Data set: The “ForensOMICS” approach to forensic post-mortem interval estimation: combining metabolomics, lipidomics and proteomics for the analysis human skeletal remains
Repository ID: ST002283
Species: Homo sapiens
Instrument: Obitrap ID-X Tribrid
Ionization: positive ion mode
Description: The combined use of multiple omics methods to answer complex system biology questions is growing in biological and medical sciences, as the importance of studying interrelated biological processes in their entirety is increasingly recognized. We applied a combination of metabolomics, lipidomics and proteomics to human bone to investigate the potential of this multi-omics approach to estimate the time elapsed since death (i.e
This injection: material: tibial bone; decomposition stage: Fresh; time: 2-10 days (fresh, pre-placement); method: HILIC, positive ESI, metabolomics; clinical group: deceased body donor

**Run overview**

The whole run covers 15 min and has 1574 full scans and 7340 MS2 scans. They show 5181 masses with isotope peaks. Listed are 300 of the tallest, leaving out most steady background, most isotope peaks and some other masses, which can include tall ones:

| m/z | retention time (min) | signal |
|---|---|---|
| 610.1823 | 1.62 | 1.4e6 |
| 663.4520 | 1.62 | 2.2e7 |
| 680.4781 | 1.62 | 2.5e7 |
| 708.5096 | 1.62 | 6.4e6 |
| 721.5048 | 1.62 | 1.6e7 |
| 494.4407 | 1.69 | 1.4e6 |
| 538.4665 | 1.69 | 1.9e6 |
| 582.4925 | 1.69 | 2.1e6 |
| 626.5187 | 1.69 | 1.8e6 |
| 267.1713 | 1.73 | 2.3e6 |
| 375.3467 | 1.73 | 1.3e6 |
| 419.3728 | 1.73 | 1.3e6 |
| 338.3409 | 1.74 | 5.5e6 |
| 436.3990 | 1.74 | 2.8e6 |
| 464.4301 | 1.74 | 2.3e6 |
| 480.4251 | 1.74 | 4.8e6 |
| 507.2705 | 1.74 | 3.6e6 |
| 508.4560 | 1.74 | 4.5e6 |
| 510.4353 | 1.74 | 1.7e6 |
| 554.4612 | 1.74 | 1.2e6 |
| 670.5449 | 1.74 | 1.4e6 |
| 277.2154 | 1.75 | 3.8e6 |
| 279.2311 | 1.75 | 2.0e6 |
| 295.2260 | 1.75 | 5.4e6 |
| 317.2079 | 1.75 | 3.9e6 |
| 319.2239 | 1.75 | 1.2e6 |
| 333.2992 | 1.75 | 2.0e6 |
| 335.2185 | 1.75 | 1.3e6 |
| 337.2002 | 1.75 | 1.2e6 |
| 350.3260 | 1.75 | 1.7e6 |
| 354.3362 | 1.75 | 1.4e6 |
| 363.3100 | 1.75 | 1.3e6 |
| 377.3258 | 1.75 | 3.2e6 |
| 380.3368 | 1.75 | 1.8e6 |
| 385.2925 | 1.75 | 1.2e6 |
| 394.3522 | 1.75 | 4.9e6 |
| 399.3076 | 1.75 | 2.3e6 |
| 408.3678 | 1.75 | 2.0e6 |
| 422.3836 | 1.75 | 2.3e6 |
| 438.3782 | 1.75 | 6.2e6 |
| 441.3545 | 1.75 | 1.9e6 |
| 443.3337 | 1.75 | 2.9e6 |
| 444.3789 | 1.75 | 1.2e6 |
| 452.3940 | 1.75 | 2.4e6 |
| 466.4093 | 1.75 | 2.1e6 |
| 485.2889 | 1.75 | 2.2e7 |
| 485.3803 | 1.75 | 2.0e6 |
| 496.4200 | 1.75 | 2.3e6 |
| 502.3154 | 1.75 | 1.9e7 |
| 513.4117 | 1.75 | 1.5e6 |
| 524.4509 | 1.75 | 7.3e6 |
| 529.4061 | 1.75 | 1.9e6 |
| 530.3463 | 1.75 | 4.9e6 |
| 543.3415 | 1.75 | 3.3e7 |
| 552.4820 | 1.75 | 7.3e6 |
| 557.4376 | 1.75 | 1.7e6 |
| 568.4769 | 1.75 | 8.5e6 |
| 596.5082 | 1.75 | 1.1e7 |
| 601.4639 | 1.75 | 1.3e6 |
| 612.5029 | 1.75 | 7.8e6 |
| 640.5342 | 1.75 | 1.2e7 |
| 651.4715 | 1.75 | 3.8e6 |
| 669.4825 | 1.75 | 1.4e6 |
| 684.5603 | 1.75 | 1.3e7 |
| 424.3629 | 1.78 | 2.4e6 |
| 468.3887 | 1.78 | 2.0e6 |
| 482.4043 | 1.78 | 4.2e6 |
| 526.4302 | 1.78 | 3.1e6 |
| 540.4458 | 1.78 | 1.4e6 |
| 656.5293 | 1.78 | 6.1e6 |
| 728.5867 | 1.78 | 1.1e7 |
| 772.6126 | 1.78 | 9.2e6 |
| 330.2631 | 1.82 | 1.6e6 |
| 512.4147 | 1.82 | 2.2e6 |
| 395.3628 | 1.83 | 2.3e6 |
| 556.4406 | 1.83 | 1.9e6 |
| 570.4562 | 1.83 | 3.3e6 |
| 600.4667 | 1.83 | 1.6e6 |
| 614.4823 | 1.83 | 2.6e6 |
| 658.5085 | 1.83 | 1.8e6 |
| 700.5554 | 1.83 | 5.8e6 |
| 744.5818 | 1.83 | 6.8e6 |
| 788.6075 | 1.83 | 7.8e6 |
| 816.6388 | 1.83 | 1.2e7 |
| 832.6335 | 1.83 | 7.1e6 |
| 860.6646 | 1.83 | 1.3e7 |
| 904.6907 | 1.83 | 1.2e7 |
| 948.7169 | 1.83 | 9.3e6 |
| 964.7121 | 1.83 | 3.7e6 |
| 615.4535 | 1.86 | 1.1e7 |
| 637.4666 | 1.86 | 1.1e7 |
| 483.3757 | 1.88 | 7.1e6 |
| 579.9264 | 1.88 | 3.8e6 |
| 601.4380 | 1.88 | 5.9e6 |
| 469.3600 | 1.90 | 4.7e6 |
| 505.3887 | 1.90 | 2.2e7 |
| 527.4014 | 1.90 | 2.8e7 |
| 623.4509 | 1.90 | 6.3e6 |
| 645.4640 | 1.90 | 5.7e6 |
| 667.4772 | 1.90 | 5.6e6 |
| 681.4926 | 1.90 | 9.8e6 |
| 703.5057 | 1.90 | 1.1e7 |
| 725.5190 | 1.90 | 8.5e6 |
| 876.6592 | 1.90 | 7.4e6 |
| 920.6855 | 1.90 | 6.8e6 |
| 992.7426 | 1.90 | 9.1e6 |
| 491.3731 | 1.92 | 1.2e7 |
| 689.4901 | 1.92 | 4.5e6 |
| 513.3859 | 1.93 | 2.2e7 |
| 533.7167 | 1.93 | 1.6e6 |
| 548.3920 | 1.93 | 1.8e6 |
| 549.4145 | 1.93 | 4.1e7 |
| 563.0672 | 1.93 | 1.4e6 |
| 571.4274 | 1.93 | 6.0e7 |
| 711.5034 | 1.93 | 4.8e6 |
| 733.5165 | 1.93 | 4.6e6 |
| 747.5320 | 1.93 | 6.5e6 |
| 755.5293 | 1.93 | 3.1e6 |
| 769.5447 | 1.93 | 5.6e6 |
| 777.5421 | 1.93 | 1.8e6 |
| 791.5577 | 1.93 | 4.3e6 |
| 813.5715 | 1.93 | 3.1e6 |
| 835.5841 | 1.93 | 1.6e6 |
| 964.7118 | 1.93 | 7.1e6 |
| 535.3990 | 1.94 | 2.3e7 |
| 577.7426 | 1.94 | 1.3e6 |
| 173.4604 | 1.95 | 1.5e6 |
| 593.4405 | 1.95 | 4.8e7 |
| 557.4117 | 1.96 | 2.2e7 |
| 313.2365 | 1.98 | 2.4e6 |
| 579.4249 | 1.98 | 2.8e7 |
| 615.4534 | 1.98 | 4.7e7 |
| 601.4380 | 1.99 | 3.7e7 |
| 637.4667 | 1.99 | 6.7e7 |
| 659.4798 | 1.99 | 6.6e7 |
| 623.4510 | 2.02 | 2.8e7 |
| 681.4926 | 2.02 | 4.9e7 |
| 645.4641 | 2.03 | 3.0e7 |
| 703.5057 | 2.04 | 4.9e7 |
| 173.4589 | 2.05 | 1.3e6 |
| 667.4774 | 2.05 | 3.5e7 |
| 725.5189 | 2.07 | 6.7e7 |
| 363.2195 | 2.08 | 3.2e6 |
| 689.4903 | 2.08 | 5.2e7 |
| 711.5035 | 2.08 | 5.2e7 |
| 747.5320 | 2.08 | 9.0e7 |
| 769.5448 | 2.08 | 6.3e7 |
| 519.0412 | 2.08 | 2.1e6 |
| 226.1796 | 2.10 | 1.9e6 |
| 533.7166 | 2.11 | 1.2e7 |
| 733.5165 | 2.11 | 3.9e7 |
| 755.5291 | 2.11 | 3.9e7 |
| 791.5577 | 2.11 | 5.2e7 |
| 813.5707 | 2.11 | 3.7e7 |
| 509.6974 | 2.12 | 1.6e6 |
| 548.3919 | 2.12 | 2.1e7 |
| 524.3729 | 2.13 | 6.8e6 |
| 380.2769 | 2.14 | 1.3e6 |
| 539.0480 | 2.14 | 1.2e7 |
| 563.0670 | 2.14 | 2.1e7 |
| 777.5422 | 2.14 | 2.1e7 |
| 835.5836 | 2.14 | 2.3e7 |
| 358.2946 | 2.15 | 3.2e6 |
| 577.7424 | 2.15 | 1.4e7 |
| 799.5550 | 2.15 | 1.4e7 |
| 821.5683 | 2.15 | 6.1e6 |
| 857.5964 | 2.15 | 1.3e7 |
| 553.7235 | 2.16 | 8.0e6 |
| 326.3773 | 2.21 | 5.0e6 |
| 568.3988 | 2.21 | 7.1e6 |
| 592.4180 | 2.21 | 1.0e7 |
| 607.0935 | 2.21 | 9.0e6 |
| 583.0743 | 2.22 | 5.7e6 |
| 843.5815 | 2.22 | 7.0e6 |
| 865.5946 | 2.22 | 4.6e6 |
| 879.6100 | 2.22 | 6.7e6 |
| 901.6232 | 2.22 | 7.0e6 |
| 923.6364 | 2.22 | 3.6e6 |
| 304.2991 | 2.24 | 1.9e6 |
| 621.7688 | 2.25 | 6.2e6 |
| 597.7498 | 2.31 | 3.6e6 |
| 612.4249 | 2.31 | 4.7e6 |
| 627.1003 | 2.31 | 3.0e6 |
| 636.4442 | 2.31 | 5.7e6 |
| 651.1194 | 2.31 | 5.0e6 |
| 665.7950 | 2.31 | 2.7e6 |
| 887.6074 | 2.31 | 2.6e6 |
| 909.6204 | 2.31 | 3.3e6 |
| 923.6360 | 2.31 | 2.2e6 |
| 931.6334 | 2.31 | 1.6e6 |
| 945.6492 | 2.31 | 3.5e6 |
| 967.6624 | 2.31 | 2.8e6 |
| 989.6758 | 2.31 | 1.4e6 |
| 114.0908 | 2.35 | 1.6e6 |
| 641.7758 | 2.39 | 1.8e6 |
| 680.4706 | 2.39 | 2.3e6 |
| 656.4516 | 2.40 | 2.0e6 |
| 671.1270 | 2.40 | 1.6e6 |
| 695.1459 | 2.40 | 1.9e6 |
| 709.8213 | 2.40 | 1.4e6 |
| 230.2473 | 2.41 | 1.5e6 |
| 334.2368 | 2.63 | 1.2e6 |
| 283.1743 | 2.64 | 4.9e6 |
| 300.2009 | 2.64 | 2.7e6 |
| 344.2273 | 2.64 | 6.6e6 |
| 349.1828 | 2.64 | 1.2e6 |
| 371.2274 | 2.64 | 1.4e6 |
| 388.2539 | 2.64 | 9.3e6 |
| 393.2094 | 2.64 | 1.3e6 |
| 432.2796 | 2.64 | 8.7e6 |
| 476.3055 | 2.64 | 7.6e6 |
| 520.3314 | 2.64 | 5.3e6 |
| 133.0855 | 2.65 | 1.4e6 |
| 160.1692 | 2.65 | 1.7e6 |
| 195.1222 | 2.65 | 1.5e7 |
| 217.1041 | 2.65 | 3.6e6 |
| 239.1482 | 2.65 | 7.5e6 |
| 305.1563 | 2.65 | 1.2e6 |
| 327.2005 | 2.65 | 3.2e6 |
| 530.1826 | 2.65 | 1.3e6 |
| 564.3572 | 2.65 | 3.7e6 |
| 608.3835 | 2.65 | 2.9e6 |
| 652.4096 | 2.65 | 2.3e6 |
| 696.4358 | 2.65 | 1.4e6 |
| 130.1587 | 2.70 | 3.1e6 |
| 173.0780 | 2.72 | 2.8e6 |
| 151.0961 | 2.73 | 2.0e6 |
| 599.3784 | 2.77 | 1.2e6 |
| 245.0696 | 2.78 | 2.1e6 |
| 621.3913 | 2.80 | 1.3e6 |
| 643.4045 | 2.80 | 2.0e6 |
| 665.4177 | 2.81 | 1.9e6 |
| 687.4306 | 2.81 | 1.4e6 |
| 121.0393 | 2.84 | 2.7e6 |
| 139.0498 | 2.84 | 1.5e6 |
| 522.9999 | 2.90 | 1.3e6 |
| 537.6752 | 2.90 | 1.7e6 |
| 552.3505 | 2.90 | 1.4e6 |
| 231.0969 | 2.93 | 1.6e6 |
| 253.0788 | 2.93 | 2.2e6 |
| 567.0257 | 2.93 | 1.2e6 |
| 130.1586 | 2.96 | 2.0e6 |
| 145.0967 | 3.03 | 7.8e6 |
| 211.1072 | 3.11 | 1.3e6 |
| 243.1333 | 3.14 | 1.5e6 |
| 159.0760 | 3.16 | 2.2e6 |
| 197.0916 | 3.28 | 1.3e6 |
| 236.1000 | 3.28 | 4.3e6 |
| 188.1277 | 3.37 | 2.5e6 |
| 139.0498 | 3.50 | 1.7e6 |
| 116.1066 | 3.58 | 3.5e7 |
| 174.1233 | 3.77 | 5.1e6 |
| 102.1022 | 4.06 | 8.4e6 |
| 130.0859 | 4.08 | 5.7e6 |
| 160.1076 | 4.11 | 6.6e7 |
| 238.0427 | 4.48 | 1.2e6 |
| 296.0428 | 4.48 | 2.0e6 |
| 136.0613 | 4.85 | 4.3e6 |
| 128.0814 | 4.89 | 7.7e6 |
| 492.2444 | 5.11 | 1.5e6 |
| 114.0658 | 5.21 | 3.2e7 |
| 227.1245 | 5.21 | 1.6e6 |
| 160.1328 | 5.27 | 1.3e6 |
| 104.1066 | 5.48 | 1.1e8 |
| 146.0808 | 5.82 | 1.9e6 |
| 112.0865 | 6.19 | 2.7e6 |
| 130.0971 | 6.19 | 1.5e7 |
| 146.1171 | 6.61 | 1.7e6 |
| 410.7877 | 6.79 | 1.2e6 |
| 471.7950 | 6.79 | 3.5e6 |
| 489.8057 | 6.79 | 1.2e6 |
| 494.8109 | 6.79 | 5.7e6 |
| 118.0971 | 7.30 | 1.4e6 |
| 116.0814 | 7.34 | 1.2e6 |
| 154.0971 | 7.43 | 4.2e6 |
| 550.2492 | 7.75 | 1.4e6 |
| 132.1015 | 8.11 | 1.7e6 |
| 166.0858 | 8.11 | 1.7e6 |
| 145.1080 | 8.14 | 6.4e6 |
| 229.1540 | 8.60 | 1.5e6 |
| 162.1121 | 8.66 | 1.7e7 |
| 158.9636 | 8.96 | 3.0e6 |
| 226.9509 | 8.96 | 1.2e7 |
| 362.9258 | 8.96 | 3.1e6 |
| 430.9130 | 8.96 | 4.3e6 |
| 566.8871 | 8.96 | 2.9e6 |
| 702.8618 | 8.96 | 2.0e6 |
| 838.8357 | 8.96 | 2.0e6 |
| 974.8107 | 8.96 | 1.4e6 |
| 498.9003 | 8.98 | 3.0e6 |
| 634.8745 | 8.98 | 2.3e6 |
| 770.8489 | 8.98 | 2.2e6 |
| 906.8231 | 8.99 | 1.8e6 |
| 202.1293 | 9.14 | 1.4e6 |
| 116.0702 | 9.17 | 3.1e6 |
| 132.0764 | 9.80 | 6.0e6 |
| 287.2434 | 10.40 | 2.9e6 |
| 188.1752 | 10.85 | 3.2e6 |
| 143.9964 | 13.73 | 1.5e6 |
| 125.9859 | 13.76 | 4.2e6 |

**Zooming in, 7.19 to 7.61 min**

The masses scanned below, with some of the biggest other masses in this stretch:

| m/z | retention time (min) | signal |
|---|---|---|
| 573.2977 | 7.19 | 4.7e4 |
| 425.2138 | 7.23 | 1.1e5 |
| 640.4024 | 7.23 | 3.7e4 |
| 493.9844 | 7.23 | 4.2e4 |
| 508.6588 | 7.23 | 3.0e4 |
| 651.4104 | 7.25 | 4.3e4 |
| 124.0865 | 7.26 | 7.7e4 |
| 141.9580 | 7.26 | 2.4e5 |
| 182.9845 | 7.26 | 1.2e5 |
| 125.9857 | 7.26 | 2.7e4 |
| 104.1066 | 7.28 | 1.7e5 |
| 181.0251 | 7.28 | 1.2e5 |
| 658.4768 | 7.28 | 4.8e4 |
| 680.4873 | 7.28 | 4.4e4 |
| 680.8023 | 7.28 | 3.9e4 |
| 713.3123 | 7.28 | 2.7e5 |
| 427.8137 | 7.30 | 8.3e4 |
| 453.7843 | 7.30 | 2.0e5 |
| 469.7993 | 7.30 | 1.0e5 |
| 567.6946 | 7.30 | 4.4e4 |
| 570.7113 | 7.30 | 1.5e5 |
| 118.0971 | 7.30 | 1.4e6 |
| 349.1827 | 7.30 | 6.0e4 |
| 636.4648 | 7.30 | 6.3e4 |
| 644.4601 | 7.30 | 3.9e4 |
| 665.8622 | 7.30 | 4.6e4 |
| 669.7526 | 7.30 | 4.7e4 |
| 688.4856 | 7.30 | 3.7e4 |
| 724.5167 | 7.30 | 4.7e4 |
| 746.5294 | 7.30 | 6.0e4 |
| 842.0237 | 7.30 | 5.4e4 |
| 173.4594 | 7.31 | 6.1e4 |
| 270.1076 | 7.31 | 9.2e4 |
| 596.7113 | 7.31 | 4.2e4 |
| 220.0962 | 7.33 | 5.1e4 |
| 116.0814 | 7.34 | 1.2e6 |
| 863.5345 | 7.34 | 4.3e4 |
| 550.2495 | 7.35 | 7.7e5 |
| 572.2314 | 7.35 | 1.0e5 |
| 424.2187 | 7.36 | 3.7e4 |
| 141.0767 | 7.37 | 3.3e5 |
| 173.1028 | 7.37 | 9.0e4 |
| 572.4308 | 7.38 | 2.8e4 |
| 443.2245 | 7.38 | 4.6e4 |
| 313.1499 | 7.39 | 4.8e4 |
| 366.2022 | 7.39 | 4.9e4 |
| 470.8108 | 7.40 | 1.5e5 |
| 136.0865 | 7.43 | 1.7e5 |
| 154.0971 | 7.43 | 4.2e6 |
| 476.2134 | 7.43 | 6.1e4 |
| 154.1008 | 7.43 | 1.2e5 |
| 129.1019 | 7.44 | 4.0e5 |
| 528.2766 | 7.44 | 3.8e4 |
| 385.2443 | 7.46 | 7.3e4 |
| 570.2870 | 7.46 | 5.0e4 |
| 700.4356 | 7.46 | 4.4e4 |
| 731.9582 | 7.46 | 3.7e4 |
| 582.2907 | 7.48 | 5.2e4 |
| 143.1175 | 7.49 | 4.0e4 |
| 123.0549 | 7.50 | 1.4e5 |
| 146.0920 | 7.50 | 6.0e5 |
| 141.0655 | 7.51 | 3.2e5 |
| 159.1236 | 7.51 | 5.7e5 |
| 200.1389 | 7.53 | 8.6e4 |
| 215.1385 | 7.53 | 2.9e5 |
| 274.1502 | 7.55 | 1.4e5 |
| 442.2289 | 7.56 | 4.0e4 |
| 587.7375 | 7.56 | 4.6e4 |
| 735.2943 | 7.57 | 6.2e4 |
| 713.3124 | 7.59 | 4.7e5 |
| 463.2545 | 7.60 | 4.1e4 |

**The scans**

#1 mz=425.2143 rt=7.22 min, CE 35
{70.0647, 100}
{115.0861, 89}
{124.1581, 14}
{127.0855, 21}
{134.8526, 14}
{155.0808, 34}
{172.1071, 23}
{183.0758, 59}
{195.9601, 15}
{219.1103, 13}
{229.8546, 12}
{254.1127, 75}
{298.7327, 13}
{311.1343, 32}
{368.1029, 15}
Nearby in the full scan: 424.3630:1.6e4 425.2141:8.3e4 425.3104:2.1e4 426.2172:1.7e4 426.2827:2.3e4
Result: C18H29N6O6+; most likely C18H28N6O6 as [M+H]+. No structure assigned.
Peak assignments: 70.0647 = C4H8N+; 115.0861 = C5H11N2O+; 127.0855 = C6H11N2O+; 155.0808 = C7H11N2O2+; 172.1071 = C7H14N3O2+; 183.0758 = C8H11N2O3+; 219.1103 = C10H13N5O+•; 254.1127 = C11H16N3O4+; 311.1343 = C13H19N4O5+

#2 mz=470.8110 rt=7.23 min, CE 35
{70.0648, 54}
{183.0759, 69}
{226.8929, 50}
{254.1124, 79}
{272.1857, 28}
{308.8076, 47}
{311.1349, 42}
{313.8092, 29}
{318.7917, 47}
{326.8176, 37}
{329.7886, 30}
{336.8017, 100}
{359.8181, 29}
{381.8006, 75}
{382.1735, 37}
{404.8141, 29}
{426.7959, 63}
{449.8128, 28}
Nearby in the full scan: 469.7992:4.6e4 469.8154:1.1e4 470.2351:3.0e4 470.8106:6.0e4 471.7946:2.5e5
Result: Likely inorganic or metal-containing ion.

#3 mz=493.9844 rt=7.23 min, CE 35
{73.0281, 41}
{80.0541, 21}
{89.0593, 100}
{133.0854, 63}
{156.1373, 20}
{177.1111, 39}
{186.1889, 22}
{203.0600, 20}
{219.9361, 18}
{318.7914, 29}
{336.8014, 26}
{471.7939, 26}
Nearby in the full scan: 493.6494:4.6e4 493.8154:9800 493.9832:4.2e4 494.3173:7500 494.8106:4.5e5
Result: Unknown. The spectrum may be mixed.

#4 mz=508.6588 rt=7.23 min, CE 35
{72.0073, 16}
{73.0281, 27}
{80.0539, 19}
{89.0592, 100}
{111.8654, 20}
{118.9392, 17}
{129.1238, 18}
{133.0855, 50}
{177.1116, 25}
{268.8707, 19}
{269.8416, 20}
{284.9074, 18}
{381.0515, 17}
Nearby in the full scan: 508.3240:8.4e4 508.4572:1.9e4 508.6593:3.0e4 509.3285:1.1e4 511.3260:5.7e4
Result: No confident match or formula. The spectrum may be mixed.

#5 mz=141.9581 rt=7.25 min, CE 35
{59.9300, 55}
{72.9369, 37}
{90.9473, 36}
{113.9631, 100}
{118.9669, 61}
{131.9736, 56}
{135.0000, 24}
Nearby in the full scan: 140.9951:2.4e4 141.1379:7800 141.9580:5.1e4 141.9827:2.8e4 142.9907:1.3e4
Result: Likely inorganic or metal-containing ion.

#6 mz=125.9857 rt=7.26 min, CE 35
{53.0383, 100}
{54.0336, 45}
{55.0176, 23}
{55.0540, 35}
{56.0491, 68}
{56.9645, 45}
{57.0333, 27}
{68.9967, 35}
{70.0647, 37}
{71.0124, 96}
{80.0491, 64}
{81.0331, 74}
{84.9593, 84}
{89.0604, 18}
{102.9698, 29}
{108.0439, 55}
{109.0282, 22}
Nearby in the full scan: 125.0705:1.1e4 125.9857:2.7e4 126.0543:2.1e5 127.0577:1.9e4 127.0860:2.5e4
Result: No confident match or formula. The spectrum may be mixed.

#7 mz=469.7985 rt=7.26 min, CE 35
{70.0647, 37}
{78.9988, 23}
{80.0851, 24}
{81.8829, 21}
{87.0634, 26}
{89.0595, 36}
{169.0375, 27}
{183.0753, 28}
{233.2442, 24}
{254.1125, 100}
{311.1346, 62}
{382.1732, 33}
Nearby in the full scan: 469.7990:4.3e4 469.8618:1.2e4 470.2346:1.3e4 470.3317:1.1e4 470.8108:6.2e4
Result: Likely inorganic or metal-containing ion. This scan alone may not settle the call. The spectrum may be mixed.

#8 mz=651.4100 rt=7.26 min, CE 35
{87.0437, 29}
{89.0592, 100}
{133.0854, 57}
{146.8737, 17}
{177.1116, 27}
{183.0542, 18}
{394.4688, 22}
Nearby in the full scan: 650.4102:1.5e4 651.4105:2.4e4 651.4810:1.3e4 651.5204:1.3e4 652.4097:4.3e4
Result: Not annotated. The spectrum may be mixed.

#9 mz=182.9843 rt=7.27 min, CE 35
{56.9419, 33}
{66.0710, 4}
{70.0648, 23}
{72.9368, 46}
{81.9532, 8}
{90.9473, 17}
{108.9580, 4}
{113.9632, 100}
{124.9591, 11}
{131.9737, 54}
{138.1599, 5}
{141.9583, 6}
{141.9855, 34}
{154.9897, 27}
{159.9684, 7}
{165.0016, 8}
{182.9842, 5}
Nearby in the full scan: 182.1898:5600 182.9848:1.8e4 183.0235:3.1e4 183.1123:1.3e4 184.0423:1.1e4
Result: Likely inorganic or metal-containing ion. The spectrum may be mixed.

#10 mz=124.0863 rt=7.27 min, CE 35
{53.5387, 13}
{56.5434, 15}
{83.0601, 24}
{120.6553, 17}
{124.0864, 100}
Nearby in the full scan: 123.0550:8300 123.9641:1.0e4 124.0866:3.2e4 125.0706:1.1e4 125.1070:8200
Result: Composition C6H10N3+; not identified further. This scan alone may not settle the call.

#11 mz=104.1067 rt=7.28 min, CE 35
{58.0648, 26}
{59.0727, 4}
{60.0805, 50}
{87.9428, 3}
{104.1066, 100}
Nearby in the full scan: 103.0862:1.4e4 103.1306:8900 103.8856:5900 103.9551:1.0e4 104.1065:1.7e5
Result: [M]+ of C5H14NO; best candidate, uncertain: Choline, C[N+](C)(C)CCO. Class: Organonitrogen compounds.
Peak assignments: 58.0648 = C3H8N+; 60.0805 = C3H10N+; 104.1066 = C5H14NO+ precursor
Candidates for C5H14NO [M]+, with the chance of each: Choline, C[N+](C)(C)CCO: 58%; not listed: 42%

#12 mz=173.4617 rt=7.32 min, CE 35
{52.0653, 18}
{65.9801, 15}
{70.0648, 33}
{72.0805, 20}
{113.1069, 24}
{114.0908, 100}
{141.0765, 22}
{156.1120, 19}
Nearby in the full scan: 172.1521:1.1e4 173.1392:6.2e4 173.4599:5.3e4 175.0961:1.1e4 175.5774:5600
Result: Unknown. The spectrum may be mixed.

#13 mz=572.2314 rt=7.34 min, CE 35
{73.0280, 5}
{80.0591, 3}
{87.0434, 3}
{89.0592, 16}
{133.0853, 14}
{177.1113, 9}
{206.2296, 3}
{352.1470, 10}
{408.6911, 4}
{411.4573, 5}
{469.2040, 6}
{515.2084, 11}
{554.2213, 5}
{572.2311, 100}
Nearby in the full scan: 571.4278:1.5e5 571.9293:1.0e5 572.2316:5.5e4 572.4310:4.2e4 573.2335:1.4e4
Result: C25H35N5NaO9+; most likely C25H35N5O9 as [M+Na]+. No structure assigned. Class: Polypeptides. The spectrum may be mixed.
Peak assignments: 73.0280 = C3H5O2+; 87.0434 = C4H7O2+; 89.0592 = C4H9O2+; 133.0853 = C6H13O3+; 177.1113 = C8H17O4+; 352.1470 = C14H23N3NaO6+; 469.2040 = C22H30N4NaO6+; 515.2084 = C23H32N4NaO8+; 554.2213 = C25H33N5NaO8+; 572.2311 = C25H35N5NaO9+ precursor

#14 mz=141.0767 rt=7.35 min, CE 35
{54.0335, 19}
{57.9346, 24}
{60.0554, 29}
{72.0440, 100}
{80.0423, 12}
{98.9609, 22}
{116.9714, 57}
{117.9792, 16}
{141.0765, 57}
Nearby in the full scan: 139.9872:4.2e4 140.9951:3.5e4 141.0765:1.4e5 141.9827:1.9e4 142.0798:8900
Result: Tentative composition C5H9N4O+.
Peak assignments: 54.0335 = C3H4N+; 72.0440 = C3H6NO+; 141.0765 = C5H9N4O+ precursor

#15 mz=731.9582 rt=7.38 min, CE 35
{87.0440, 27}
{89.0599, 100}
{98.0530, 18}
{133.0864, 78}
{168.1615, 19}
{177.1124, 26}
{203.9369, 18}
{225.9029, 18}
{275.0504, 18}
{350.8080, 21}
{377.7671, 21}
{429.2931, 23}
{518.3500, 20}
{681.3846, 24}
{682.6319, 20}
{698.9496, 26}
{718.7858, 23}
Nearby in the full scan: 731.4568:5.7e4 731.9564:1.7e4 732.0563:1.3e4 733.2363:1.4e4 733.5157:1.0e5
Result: Unknown. The spectrum may be mixed.

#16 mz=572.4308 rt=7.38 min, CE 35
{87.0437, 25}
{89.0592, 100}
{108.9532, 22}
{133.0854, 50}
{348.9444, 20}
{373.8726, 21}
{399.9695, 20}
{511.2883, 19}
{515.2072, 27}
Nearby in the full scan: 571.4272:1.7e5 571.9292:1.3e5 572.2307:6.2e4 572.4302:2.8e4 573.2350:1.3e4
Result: No confident match or formula. The spectrum may be mixed.

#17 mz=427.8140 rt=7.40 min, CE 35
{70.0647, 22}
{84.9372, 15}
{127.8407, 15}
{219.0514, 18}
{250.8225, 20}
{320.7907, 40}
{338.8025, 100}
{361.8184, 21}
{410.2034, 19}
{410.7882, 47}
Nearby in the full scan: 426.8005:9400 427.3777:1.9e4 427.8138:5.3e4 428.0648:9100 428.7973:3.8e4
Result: Likely inorganic or metal-containing ion.

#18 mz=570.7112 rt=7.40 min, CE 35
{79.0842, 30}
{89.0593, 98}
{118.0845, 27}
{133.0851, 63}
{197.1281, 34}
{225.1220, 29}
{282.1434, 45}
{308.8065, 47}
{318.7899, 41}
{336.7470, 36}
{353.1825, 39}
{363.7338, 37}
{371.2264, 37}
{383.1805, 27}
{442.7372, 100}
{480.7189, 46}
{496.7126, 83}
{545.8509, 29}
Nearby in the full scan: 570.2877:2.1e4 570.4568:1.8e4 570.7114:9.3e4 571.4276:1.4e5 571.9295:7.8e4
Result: Likely inorganic or metal-containing ion. This scan alone may not settle the call.

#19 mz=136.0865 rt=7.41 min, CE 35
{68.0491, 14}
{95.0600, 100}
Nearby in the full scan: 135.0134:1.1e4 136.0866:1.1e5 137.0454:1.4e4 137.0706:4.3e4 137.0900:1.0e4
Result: Composition C7H10N3+; not identified further.
Peak assignments: 68.0491 = C4H6N+; 95.0600 = C5H7N2+

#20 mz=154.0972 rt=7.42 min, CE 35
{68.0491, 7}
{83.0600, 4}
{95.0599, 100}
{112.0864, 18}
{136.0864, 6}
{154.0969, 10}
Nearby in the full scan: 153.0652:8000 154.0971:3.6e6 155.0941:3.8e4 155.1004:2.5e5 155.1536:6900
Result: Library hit: N-Acetylhistamine; C7H11N3O; [M+H]+; N(CCc1cnc[nH]1)=C(C)O.
Peak assignments: 68.0491 = C4H6N+; 83.0600 = C4H7N2+ (piece *Cc1cnc[nH]1); 95.0599 = C5H7N2+ (piece *CCc1cnc[nH]1); 112.0864 = C5H10N3+; 136.0864 = C7H10N3+; 154.0969 = C7H12N3O+ precursor

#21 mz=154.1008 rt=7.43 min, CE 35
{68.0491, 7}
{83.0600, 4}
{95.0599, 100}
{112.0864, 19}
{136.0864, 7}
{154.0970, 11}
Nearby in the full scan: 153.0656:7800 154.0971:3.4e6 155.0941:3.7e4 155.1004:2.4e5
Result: Not annotated. The spectrum may be mixed.

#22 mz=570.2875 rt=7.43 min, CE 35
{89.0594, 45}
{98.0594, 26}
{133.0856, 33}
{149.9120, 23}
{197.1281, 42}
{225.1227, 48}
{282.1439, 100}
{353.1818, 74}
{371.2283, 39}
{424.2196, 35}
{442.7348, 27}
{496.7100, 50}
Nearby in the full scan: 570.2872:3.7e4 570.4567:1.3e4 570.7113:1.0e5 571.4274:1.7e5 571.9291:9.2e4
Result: Unknown. The spectrum may be mixed.

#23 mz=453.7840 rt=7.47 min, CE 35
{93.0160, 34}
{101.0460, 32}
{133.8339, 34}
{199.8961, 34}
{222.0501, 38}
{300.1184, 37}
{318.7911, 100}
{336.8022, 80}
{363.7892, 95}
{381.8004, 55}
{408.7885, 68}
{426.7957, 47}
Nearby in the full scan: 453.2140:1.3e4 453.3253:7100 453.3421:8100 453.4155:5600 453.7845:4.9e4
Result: Likely inorganic or metal-containing ion.

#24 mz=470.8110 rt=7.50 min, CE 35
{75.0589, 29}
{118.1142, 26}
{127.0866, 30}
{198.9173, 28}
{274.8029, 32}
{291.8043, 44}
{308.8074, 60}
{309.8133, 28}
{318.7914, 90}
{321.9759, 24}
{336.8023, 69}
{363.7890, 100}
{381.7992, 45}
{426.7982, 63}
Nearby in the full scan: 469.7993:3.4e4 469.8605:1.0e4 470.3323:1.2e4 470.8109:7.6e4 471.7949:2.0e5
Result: Likely inorganic or metal-containing ion.

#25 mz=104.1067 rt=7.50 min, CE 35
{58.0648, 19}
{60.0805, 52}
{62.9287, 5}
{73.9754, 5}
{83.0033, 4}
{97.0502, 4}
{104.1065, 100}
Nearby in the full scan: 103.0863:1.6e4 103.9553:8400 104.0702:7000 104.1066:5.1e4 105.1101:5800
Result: [M]+ of C5H14NO; best candidate, uncertain: Choline, C[N+](C)(C)CCO. Class: Organonitrogen compounds.
Peak assignments: 58.0648 = C3H8N+; 60.0805 = C3H10N+; 104.1065 = C5H14NO+ precursor
Candidates for C5H14NO [M]+, with the chance of each: Choline, C[N+](C)(C)CCO: 57%; not listed: 43%

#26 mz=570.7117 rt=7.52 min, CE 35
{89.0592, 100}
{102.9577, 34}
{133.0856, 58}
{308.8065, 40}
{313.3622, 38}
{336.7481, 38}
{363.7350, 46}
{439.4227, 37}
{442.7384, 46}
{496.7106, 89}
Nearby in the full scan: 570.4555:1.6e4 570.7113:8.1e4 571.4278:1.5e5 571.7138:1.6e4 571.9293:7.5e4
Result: Likely inorganic or metal-containing ion. This scan alone may not settle the call.

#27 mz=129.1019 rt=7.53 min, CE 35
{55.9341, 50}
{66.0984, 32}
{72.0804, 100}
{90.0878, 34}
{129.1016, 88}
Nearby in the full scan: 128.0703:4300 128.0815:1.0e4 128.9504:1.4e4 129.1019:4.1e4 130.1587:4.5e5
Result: C6H13N2O+; most likely C6H12N2O as [M+H]+. No structure assigned.

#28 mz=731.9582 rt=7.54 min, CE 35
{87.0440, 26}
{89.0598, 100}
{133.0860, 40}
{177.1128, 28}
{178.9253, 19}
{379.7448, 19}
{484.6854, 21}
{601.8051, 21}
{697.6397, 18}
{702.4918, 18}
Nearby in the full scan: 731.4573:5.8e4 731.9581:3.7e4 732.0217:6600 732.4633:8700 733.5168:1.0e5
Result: Not annotated. The spectrum may be mixed.

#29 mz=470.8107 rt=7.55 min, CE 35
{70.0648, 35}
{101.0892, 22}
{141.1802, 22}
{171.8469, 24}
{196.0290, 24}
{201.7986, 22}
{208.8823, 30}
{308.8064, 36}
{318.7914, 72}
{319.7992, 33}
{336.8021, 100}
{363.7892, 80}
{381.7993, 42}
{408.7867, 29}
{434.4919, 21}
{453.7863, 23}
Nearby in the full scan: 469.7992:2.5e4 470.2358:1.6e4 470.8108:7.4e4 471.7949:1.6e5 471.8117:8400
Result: Likely inorganic or metal-containing ion.

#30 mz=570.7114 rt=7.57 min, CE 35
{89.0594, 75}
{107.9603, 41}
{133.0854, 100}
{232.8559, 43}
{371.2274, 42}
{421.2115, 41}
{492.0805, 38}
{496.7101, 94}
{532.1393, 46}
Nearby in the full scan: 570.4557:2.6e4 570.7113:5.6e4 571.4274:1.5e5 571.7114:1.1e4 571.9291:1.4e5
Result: Likely inorganic or metal-containing ion. This scan alone may not settle the call.

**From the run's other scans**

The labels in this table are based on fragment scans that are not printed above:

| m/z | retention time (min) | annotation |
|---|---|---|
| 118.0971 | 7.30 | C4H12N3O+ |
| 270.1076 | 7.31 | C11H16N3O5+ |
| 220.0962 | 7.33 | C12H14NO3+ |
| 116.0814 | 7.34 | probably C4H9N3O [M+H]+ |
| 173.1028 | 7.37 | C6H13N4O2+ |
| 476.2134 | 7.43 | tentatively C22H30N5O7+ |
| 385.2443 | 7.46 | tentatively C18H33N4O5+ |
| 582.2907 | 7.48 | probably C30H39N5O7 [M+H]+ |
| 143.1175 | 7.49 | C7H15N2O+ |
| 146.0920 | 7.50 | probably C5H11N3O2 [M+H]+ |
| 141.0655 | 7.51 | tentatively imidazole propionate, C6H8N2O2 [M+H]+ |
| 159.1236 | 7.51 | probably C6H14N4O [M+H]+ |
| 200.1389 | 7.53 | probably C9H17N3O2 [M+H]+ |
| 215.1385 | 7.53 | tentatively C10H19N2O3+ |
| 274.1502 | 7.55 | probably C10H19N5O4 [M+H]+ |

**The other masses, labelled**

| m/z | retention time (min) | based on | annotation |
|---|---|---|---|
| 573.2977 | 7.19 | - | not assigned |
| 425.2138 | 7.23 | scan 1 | probably C18H28N6O6 [M+H]+ |
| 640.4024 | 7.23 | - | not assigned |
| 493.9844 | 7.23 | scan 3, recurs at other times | not assigned (perhaps background, or a peak's tail) |
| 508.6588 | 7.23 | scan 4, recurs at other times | not assigned (perhaps background, or a peak's tail) |
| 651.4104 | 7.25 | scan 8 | not assigned |
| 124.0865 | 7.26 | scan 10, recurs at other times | probably C6H10N3+ (perhaps background, or a peak's tail) |
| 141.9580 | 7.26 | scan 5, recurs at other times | probably an inorganic or metal-containing ion (perhaps background, or a peak's tail) |
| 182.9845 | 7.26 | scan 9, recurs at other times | probably an inorganic or metal-containing ion (perhaps background, or a peak's tail) |
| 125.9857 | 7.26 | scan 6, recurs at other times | not assigned (perhaps background, or a peak's tail) |
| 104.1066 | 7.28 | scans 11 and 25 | tentatively Choline, C5H14NO [M]+ |
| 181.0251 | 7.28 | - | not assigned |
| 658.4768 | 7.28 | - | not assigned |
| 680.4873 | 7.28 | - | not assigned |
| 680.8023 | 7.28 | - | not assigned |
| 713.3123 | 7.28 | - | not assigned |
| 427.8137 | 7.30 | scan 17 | probably an inorganic or metal-containing ion |
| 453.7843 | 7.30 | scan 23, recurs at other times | probably an inorganic or metal-containing ion (perhaps background, or a peak's tail) |
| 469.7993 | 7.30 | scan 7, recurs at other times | probably an inorganic or metal-containing ion (perhaps background, or a peak's tail) |
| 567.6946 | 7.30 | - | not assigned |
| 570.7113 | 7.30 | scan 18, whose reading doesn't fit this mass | not assigned |
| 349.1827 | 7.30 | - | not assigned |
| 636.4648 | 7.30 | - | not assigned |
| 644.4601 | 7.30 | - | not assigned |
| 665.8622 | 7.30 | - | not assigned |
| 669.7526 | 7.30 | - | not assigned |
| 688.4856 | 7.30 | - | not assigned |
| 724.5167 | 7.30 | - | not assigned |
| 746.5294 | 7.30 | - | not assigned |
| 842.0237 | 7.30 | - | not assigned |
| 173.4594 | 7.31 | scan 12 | not assigned |
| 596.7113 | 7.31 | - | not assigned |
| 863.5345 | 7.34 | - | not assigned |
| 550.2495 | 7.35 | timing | probably [M+H]+ of the molecule that gives 572.2314 (C25H35N5O9) |
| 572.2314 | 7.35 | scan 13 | probably C25H35N5O9 [M+Na]+ (the spectrum may be mixed) |
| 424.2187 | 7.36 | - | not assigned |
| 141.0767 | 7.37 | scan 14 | tentatively C5H9N4O+ |
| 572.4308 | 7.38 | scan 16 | not assigned |
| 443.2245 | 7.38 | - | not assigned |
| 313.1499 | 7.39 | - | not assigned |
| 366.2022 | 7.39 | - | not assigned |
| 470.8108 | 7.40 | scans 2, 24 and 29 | probably an inorganic or metal-containing ion |
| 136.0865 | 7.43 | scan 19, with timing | probably [M+H-H2O]+ of the molecule that gives 154.0971 (putatively N-Acetylhistamine) |
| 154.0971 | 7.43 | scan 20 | putatively N-Acetylhistamine, C7H11N3O [M+H]+ |
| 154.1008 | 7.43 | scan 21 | not assigned |
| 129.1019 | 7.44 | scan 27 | probably C6H12N2O [M+H]+ |
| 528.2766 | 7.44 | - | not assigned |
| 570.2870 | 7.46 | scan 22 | not assigned |
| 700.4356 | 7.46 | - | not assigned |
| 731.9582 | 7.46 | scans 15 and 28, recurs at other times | not assigned (perhaps background, or a peak's tail) |
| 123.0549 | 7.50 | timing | probably [M+H-H2O]+ of the molecule that gives 141.0655 (tentatively imidazole propionate) |
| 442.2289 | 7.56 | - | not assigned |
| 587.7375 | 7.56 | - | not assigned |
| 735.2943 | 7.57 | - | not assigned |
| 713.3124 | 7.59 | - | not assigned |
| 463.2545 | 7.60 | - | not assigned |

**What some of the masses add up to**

- At 7.35 min, 2 masses probably come from one molecule, C25H35N5O9: 572.2314 [M+Na]+ and 550.2495 [M+H]+.
- At 7.43 min, 2 masses probably come from one molecule, putatively N-Acetylhistamine (C7H11N3O): 154.0971 [M+H]+ and 136.0865 [M+H-H2O]+.
- At 7.51 min, 2 masses probably come from one molecule, tentatively imidazole propionate (C6H8N2O2): 141.0655 [M+H]+ and 123.0549 [M+H-H2O]+.